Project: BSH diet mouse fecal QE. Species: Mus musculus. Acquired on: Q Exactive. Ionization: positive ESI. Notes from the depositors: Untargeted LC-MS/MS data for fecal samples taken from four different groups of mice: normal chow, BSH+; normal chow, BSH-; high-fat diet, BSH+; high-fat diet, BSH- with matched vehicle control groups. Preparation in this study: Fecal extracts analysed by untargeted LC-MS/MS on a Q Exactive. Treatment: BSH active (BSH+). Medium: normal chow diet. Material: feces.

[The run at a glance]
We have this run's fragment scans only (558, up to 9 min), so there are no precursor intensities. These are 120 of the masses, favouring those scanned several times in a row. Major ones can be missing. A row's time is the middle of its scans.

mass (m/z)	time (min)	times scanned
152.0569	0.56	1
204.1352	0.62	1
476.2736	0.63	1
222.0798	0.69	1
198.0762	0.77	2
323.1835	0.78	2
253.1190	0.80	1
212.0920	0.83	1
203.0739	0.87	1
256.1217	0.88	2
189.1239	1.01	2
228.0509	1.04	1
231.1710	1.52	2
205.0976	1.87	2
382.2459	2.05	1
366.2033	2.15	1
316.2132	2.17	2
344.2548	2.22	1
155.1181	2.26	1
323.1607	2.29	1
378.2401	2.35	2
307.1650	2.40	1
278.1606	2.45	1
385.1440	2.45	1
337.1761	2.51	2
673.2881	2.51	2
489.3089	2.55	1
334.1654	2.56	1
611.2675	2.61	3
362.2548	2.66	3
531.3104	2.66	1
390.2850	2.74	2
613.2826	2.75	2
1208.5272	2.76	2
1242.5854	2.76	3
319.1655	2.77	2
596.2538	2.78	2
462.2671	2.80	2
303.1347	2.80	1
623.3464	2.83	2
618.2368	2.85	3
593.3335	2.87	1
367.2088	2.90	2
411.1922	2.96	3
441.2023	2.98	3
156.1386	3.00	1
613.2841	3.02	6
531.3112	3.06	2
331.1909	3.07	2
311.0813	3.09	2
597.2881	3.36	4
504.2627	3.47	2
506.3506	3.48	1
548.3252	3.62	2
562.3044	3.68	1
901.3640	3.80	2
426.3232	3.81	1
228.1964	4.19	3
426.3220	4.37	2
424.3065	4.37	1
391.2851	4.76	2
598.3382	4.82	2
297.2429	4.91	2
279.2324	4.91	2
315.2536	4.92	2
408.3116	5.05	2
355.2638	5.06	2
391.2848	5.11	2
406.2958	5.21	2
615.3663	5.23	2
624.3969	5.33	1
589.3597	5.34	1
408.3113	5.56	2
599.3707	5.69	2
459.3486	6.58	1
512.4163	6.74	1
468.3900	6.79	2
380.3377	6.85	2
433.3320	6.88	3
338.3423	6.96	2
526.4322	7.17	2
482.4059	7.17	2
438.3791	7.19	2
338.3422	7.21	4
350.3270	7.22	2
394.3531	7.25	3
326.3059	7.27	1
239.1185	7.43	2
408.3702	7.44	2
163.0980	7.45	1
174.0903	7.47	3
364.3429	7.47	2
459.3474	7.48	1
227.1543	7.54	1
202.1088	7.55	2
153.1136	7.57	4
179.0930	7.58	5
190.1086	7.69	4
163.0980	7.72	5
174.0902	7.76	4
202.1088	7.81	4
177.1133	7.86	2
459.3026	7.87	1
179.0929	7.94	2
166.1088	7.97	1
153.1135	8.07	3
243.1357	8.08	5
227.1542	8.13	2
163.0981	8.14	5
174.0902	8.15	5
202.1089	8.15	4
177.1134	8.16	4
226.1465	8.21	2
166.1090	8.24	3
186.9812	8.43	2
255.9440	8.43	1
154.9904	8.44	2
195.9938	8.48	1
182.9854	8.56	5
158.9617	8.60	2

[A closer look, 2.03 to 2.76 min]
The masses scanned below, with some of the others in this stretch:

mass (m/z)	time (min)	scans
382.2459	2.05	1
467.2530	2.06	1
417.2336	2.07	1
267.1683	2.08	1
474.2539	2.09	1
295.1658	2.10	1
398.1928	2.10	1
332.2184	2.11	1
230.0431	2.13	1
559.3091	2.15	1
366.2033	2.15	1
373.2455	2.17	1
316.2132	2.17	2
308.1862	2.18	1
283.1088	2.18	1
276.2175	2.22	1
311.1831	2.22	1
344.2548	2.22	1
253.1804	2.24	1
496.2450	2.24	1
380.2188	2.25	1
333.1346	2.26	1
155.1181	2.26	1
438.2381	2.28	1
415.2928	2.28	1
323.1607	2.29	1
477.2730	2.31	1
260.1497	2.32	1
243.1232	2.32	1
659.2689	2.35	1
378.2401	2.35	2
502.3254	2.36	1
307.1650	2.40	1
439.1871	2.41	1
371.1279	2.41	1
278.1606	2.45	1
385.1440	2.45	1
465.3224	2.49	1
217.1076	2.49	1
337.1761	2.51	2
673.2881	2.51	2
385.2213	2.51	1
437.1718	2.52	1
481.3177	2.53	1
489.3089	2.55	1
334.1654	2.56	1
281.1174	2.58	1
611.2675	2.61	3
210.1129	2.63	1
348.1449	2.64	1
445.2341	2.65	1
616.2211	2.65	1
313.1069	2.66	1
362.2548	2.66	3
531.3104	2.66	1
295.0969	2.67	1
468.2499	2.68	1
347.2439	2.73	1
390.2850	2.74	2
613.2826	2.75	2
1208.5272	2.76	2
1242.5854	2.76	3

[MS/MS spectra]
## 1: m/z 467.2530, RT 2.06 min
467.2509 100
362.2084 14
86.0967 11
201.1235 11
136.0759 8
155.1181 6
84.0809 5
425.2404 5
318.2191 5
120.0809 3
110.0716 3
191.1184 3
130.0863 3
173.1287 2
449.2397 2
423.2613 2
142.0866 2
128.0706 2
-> Small ions: 173.1287 C8H17N2O2+, 155.1181 C8H15N2O+, 142.0866 C7H12NO2+, 136.0759 C8H10NO+, 130.0863 C6H12NO2+, 128.0706 C6H10NO2+, 120.0809 C8H10N+, 110.0716 C5H8N3+, 86.0967 C5H12N+, 84.0809 C5H10N+. No confident formula. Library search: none.

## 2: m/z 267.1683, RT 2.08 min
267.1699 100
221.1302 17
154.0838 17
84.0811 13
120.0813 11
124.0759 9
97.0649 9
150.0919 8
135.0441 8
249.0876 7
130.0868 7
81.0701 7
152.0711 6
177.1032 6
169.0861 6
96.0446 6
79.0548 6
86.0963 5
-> Likely formula C12H24N2O3 ([M+Na]+, ion C12H24N2NaO3+). Another ion of the same compound would help confirm this.
Peaks:
- 79.0548: C6H7+
- 81.0701: C6H9+ (loss of C6H15N2NaO3)
- 84.0811: C5H10N+ (loss of C7H14NNaO3)
- 86.0963: C5H12N+ (loss of C7H12NNaO3)
- 96.0446: C5H6NO+
- 97.0649: C6H9O+ (loss of C6H15N2NaO2)
- 120.0813: C8H10N+
- 124.0759: C7H10NO+
- 130.0868: C6H12NO2+ (loss of C6H12NNaO)
- 135.0441: C8H7O2+
- 150.0919: C9H12NO+
- 154.0838: C6H13NNaO2+ (loss of C6H11NO)
- 169.0861: C9H13O3+
- 267.1699: C12H24N2NaO3+ precursor

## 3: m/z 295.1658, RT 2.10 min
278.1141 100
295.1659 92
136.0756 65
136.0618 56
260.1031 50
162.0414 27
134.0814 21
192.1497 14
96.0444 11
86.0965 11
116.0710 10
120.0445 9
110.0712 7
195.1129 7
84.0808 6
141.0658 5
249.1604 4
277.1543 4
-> Ion formula C15H23N2O4+; adduct and structure open. A better scan would help confirm this.

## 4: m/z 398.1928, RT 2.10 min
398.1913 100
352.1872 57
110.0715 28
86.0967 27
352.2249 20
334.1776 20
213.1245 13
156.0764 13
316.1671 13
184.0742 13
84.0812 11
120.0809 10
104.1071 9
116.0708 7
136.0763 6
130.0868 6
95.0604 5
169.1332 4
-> Best ion formula, uncertain: C18H28N3O7+.
Peaks:
- 84.0812: C5H10N+
- 86.0967: C5H12N+
- 95.0604: C5H7N2+
- 104.1071: C5H14NO+
- 110.0715: C5H8N3+
- 116.0708: C5H10NO2+
- 120.0809: C8H10N+
- 130.0868: C6H12NO2+
- 136.0763: C8H10NO+
- 156.0764: C6H10N3O2+
- 169.1332: C9H17N2O+
- 213.1245: C10H17N2O3+ (loss of C8H11NO4)
- 316.1671: C17H22N3O3+
- 334.1776: C17H24N3O4+ (loss of CH2O2 + H2O)
- 352.1872: C17H26N3O5+ (loss of CH2O2)
- 398.1913: C18H28N3O7+ precursor

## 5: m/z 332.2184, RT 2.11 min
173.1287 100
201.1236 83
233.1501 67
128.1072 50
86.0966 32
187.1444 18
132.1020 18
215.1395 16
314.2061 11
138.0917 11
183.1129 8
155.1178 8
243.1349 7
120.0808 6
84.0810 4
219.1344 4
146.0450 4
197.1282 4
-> Likely formula C15H29N3O5 ([M+H]+, ion C15H30N3O5+). Class: Polypeptides.
Ranked candidates for C15H29N3O5 [M+H]+:
- Val-Thr-Ile, CCC(C)C(NC(=O)C(NC(=O)C(N)C(C)C)C(C)O)C(=O)O: 0.08
- Val-Thr-Leu, CC(C)CC(NC(=O)C(NC(=O)C(N)C(C)C)C(C)O)C(=O)O: 0.06
- other: 0.86
Peaks:
- 84.0810: C5H10N+
- 86.0966: C5H12N+
- 120.0808: C8H10N+
- 128.1072: C7H14NO+
- 132.1020: C6H14NO2+
- 138.0917: C8H12NO+ (loss of C7H18N2O4)
- 155.1178: C8H15N2O+ (loss of C7H15NO4)
- 173.1287: C8H17N2O2+ (loss of C7H13NO3)
- 183.1129: C9H15N2O2+ (loss of C6H15NO3)
- 187.1444: C9H19N2O2+ (loss of C6H11NO3)
- 201.1236: C9H17N2O3+ (loss of C6H13NO2)
- 215.1395: C10H19N2O3+ (loss of C5H11NO2)
- 219.1344: C9H19N2O4+ (loss of C6H11NO)
- 233.1501: C10H21N2O4+ (loss of C5H9NO)
- 243.1349: C11H19N2O4+ (loss of C4H11NO)

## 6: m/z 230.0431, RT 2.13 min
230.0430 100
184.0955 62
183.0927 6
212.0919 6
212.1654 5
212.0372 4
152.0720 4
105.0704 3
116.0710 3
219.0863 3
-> Small ions: 116.0710 C5H10NO2+, 105.0704 C8H9+. No confident formula. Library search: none.

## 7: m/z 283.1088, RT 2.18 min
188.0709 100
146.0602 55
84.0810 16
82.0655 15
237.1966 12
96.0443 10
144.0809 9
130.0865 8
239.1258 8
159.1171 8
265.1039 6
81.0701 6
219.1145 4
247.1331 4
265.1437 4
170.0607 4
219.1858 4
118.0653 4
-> Small ions: 159.1171 C12H15+, 144.0809 C10H10N+, 130.0865 C6H12NO2+, 96.0443 C5H6NO+, 84.0810 C5H10N+, 82.0655 C5H8N+, 81.0701 C6H9+. Tentative formulas, best first: C16H15N2O3+ 0.22. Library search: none.

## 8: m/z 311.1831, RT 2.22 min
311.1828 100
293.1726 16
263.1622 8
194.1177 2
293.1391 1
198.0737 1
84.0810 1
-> Best ion formula, uncertain: C15H28NaO5+.
Peaks:
- 263.1622: C14H24NaO3+ (loss of CH4O2)
- 293.1726: C15H26NaO4+ (loss of H2O)
- 311.1828: C15H28NaO5+ precursor

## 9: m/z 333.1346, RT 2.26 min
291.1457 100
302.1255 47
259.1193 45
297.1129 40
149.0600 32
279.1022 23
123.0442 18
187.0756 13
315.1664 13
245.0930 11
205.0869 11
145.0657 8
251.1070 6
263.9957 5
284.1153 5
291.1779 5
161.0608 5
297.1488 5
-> Reads as metal adduct ion.

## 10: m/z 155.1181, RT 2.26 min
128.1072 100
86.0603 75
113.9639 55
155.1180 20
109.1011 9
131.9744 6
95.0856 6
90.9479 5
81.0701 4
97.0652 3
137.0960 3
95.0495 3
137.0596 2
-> Likely formula C8H14N2O ([M+H]+, ion C8H15N2O+).
Ranked candidates for C8H14N2O [M+H]+:
- 4-propan-2-ylmorpholine-3-carbonitrile, CC(C)N1CCOCC1C#N: 0.14
- 2-methyl-2-morpholin-4-ylpropanenitrile, CC(C)(C#N)N1CCOCC1: 0.03
- other: 0.83
Peaks:
- 86.0603: C4H8NO+ (loss of C4H7N)
- 95.0856: C7H11+ (loss of CH4N2O)
- 128.1072: C7H14NO+ (loss of HCN)
- 155.1180: C8H15N2O+ precursor

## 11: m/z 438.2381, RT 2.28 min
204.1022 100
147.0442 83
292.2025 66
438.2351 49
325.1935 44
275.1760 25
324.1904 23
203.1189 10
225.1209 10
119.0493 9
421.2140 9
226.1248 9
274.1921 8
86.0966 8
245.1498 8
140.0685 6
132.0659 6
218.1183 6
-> Likely Dicoumaroyl Spermidine, O=C(C=Cc1ccc(O)cc1)NCCCCNCCCNC(=O)C=Cc1ccc(O)cc1 or a close isomer (C25H31N3O4, [M+H]+).
Ranked candidates for C25H31N3O4 [M+H]+:
- Dicoumaroyl Spermidine, O=C(C=Cc1ccc(O)cc1)NCCCCNCCCNC(=O)C=Cc1ccc(O)cc1: 0.36
- O=C1CC(c2ccc(O)cc2)NCCCN(C(=O)C=Cc2ccc(O)cc2)CCCCN1: 0.12
- other: 0.52
Peaks:
- 86.0966: C5H12N+
- 119.0493: C8H7O+
- 132.0659: C5H10NO3+
- 147.0442: C9H7O2+
- 203.1189: C12H15N2O+
- 204.1022: C12H14NO2+
- 218.1183: C13H16NO2+
- 245.1498: C11H21N2O4+ (loss of C14H11N)
- 274.1921: C16H24N3O+ (loss of C9H8O3)
- 275.1760: C16H23N2O2+ (loss of C9H9NO2)
- 292.2025: C16H26N3O2+ (loss of C9H6O2)
- 421.2140: C25H29N2O4+ (loss of NH3)
- 438.2351: C25H32N3O4+ precursor

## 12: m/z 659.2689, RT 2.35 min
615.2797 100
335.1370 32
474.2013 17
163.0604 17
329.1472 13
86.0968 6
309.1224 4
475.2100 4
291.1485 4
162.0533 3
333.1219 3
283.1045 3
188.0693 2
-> Best ion formula, uncertain: C33H40N4NaO9+. Class: Tetrapyrroles and derivatives.
Peaks:
- 86.0968: C5H12N+
- 163.0604: C6H11O5+
- 309.1224: C16H18N2NaO3+
- 335.1370: C18H20N2NaO3+
- 615.2797: C32H40N4NaO7+ (loss of CO2)

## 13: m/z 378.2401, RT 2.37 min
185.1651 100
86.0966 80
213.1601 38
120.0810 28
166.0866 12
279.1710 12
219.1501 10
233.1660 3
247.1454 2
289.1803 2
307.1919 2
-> Tentatively Ile-Val-Phe, CCC(C)C(N)C(=O)NC(C(=O)NC(Cc1ccccc1)C(=O)O)C(C)C or a related isomer (C20H31N3O4, [M+H]+).
Ranked candidates for C20H31N3O4 [M+H]+:
- Ile-Val-Phe, CCC(C)C(N)C(=O)NC(C(=O)NC(Cc1ccccc1)C(=O)O)C(C)C: 0.13
- Leu-Val-Phe, CC(C)CC(N)C(=O)NC(C(=O)NC(Cc1ccccc1)C(=O)O)C(C)C: 0.10
- Val-Leu-Phe, CC(C)CC(NC(=O)C(N)C(C)C)C(=O)NC(Cc1ccccc1)C(=O)O: 0.07
- Val-Ile-Phe, CCC(C)C(NC(=O)C(N)C(C)C)C(=O)NC(Cc1ccccc1)C(=O)O: 0.06
- other: 0.64
Peaks:
- 86.0966: C5H12N+
- 120.0810: C8H10N+
- 166.0866: C9H12NO2+
- 185.1651: C10H21N2O+ (loss of C10H11NO3)
- 213.1601: C11H21N2O2+ (loss of C9H11NO2)
- 219.1501: C13H19N2O+ (loss of C7H13NO3)
- 279.1710: C15H23N2O3+ (loss of C5H9NO)

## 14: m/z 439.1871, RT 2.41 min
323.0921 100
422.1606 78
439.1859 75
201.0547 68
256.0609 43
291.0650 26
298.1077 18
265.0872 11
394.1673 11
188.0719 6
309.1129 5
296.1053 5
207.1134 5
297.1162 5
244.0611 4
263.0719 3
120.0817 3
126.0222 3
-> Likely formula C24H26N2O6 ([M+H]+, ion C24H27N2O6+).
Peaks:
- 201.0547: C12H9O3+
- 207.1134: C11H15N2O2+
- 244.0611: C13H10NO4+ (loss of C11H17NO2)
- 256.0609: C14H10NO4+ (loss of C10H17NO2)
- 265.0872: C17H13O3+ (loss of C7H14N2O3)
- 291.0650: C18H11O4+ (loss of C6H16N2O2)
- 298.1077: C17H16NO4+ (loss of C7H11NO2)
- 309.1129: C19H17O4+ (loss of C5H10N2O2)
- 323.0921: C19H15O5+ (loss of C5H12N2O)
- 422.1606: C24H24NO6+ (loss of NH3)
- 439.1859: C24H27N2O6+ precursor

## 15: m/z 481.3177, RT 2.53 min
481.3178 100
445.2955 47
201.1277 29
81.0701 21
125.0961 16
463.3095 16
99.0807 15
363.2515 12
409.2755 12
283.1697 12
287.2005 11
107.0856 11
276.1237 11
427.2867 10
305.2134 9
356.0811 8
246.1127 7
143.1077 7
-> Tentatively Ecdysterone, CC(C)(O)CCC(O)C(C)(O)C1CCC2(O)C3=CC(=O)C4CC(O)C(O)CC4(C)C3CCC12C or a related isomer (C27H44O7, [M+H]+). Class: Steroids and steroid derivatives.
Ranked candidates for C27H44O7 [M+H]+:
- Ecdysterone, CC(C)(O)CCC(O)C(C)(O)C1CCC2(O)C3=CC(=O)C4CC(O)C(O)CC4(C)C3CCC12C: 0.20
- 25S-Inokosterone, CC(CO)CCC(O)C(C)(O)C1CCC2(O)C3=CC(=O)C4CC(O)C(O)CC4(C)C3CCC12C: 0.09
- other: 0.71
Peaks:
- 81.0701: C6H9+
- 99.0807: C6H11O+
- 107.0856: C8H11+
- 125.0961: C8H13O+
- 143.1077: C8H15O2+
- 201.1277: C14H17O+
- 287.2005: C19H27O2+ (loss of C8H18O5)
- 409.2755: C27H37O3+
- 445.2955: C27H41O5+ (loss of 2 H2O)
- 481.3178: C27H45O7+ precursor

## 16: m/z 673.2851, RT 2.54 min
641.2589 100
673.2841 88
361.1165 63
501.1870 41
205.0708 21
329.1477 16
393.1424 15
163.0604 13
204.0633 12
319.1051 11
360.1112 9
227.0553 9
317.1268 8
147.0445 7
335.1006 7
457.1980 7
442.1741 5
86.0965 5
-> Likely formula C34H42N4O9 ([M+Na]+, ion C34H42N4NaO9+). A better scan would help confirm this.
Peaks:
- 86.0965: C5H12N+
- 147.0445: C9H7O2+
- 163.0604: C6H11O5+
- 204.0633: C9H11NNaO3+
- 227.0553: C10H11O6+
- 317.1268: C18H18N2NaO2+
- 329.1477: C16H22N2NaO4+
- 335.1006: C17H16N2NaO4+
- 360.1112: C22H15N3NaO+
- 361.1165: C19H18N2NaO4+
- 442.1741: C24H25N3NaO4+
- 641.2589: C33H38N4NaO8+ (loss of CH4O)
- 673.2841: C34H42N4NaO9+ precursor

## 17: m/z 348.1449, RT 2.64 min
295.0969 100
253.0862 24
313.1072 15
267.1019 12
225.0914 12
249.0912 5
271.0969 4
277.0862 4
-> Ion formula C18H22NO6+; adduct and structure open. Class: Phenylpropanoic acids.
Peaks:
- 225.0914: C15H13O2+ (loss of C3H9NO4)
- 249.0912: C17H13O2+
- 253.0862: C16H13O3+
- 267.1019: C17H15O3+
- 271.0969: C16H15O4+ (loss of C2H7NO2)
- 295.0969: C18H15O4+ (loss of 2 H2O + NH3)
- 313.1072: C18H17O5+ (loss of H2O + NH3)

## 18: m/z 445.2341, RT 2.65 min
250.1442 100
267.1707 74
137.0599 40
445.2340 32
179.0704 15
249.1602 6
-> [M+H]+ of C24H32N2O6; best candidate, uncertain: JBIR-94, COc1cc(CCC(=O)NCCCCNC(=O)CCc2ccc(O)c(OC)c2)ccc1O. Class: Phenols.
Ranked candidates for C24H32N2O6 [M+H]+:
- JBIR-94, COc1cc(CCC(=O)NCCCCNC(=O)CCc2ccc(O)c(OC)c2)ccc1O: 0.68
- other: 0.32
Peaks:
- 137.0599: C8H9O2+
- 179.0704: C10H11O3+
- 249.1602: C14H21N2O2+ (loss of C10H12O4)
- 250.1442: C14H20NO3+ (loss of C10H13NO3)
- 267.1707: C14H23N2O3+ (loss of C10H10O3)
- 445.2340: C24H33N2O6+ precursor

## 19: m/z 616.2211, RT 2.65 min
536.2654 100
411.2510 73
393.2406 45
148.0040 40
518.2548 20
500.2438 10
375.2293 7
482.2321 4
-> Likely formula C26H43NO10S2 ([M+Na]+, ion C26H43NNaO10S2+).
Ranked candidates for C26H43NO10S2 [M+Na]+:
- CC(CCC(=O)NCCS(=O)(=O)O)C1CCC2C3C(=O)CC4CC(OS(=O)(=O)O)CCC4(C)C3CC(O)C12C (in silico): 0.07
- CC(CCC(=O)NCCS(=O)(=O)O)C1CCC2C3C(OS(=O)(=O)O)CC4CC(=O)CCC4(C)C3CC(O)C12C (in silico): 0.04
- other: 0.89
Peaks:
- 411.2510: C24H36NaO4+
- 518.2548: C26H41NNaO6S+ (loss of H2O4S)
- 536.2654: C26H43NNaO7S+ (loss of SO3)

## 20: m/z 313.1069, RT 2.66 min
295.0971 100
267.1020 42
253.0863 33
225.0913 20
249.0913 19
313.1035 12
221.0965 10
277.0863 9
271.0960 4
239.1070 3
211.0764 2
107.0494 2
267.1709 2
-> Ion formula C18H17O5+; adduct and structure open.
Peaks:
- 221.0965: C16H13O+ (loss of C2H4O4)
- 225.0913: C15H13O2+ (loss of C3H4O3)
- 249.0913: C17H13O2+ (loss of CH2O2 + H2O)
- 253.0863: C16H13O3+ (loss of C2H4O2)
- 267.1020: C17H15O3+ (loss of CH2O2)
- 277.0863: C18H13O3+ (loss of 2 H2O)
- 295.0971: C18H15O4+ (loss of H2O)

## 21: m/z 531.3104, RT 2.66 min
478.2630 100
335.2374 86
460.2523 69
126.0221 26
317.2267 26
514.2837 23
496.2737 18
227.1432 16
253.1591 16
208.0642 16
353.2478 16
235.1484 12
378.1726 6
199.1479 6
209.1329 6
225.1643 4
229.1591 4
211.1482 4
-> Likely formula C26H43NO7S ([M+NH4]+, ion C26H47N2O7S+). Class: Steroids and steroid derivatives.
Ranked candidates for C26H43NO7S [M+NH4]+:
- 7-oxo-taurodeoxycholate, CC(CCC(=O)NCCS(=O)(=O)O)C1CCC2C3C(=O)CC4CC(O)CCC4(C)C3CC(O)C12C: 0.44
- other: 0.56
Peaks:
- 126.0221: C2H8NO3S+
- 199.1479: C15H19+
- 208.0642: C7H14NO4S+
- 225.1643: C17H21+
- 227.1432: C16H19O+
- 460.2523: C26H38NO4S+
- 478.2630: C26H40NO5S+ (loss of 2 H2O + NH3)
- 496.2737: C26H42NO6S+ (loss of H2O + NH3)
- 514.2837: C26H44NO7S+ (loss of NH3)

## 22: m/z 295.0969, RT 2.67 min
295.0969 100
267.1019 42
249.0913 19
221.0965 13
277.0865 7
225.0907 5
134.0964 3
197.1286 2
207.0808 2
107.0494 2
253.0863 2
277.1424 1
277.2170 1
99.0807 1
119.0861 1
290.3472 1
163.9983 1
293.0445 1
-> Ion formula C18H15O4+; adduct and structure open.
Peaks:
- 107.0494: C7H7O+ (loss of C11H8O3)
- 207.0808: C15H11O+ (loss of C3H4O3)
- 221.0965: C16H13O+ (loss of C2H2O3)
- 225.0907: C15H13O2+ (loss of C3H2O2)
- 249.0913: C17H13O2+ (loss of CH2O2)
- 253.0863: C16H13O3+ (loss of C2H2O)
- 267.1019: C17H15O3+ (loss of CO)
- 277.0865: C18H13O3+ (loss of H2O)
- 295.0969: C18H15O4+ precursor

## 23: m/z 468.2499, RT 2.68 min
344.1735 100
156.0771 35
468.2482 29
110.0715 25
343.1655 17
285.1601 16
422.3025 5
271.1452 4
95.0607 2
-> Best ion formula, uncertain: C26H34N3O5+. This spectrum alone may not be enough to confirm it.
Peaks:
- 110.0715: C5H8N3+
- 156.0771: C6H10N3O2+
- 271.1452: C16H19N2O2+ (loss of C10H15NO3)
- 285.1601: C17H21N2O2+ (loss of C9H13NO3)
- 343.1655: C19H23N2O4+ (loss of C7H11NO)
- 344.1735: C19H24N2O4+•
- 468.2482: C26H34N3O5+ precursor

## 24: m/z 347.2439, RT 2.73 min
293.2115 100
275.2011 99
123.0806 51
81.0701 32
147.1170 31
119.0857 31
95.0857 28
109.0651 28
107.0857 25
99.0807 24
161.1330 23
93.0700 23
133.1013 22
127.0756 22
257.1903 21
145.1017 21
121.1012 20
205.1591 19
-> Likely formula C18H34O6 ([M+H]+, ion C18H35O6+). Class: Fatty Acyls.
Peaks:
- 81.0701: C6H9+
- 93.0700: C7H9+
- 95.0857: C7H11+
- 99.0807: C6H11O+
- 107.0857: C8H11+
- 109.0651: C7H9O+
- 119.0857: C9H11+
- 121.1012: C9H13+
- 123.0806: C8H11O+
- 127.0756: C7H11O2+
- 133.1013: C10H13+
- 145.1017: C11H13+
- 147.1170: C11H15+
- 161.1330: C12H17+
- 257.1903: C18H25O+
- 275.2011: C18H27O2+
- 293.2115: C18H29O3+ (loss of 3 H2O)

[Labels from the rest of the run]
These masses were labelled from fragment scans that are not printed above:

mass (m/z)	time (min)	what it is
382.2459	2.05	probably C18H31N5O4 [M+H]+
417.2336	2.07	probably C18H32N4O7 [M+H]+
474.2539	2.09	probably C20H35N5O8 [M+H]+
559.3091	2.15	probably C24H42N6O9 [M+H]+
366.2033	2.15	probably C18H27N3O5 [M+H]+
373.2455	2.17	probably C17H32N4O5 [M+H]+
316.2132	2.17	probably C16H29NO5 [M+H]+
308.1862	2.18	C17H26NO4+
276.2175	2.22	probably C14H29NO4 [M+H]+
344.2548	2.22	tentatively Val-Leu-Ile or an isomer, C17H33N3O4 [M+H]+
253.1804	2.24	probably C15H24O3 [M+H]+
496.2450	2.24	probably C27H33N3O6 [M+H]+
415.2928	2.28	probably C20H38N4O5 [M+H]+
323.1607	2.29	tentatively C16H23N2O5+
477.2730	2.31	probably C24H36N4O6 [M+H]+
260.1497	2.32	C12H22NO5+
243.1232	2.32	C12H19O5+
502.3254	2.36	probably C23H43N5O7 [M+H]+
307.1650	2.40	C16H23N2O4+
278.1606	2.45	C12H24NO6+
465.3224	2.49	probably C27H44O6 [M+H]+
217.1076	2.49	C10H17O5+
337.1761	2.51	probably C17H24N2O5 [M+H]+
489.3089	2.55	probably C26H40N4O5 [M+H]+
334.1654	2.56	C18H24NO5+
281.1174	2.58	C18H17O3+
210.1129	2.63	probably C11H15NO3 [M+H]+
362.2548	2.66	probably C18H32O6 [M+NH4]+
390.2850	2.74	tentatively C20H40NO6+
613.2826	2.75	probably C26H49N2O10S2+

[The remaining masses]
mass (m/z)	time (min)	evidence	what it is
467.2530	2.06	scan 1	not assigned
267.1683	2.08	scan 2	probably C12H24N2O3 [M+Na]+
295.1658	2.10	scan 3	probably C15H23N2O4+
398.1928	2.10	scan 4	tentatively C18H28N3O7+
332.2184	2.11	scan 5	probably C15H29N3O5 [M+H]+
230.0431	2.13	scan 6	not assigned
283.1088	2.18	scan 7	not assigned
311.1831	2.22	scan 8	tentatively C15H28NaO5+
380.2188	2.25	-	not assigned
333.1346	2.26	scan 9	probably a metal adduct ion
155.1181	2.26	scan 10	probably C8H14N2O [M+H]+
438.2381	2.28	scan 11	likely Dicoumaroyl Spermidine or an isomer, C25H31N3O4 [M+H]+
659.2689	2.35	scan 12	tentatively C33H40N4NaO9+
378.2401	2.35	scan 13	tentatively Ile-Val-Phe or an isomer, C20H31N3O4 [M+H]+
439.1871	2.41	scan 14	probably C24H26N2O6 [M+H]+
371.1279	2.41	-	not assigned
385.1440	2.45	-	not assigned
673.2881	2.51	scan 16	probably C34H42N4O9 [M+Na]+
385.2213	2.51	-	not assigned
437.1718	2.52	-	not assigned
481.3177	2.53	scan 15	tentatively Ecdysterone or an isomer, C27H44O7 [M+H]+
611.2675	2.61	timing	probably [M+NH4]+ of the molecule that gives 616.2211 (C26H43NO10S2)
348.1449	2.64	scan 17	C18H22NO6+
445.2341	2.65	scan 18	tentatively JBIR-94, C24H32N2O6 [M+H]+
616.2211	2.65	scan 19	probably C26H43NO10S2 [M+Na]+
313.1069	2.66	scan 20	C18H17O5+
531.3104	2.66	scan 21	probably C26H43NO7S [M+NH4]+
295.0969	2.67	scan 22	C18H15O4+
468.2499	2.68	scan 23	tentatively C26H34N3O5+
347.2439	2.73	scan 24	probably C18H34O6 [M+H]+
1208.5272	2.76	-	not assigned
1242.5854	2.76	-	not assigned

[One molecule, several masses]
- At 2.65 min, 2 masses probably come from one molecule, C26H43NO10S2: 616.2211 [M+Na]+ and 611.2675 [M+NH4]+.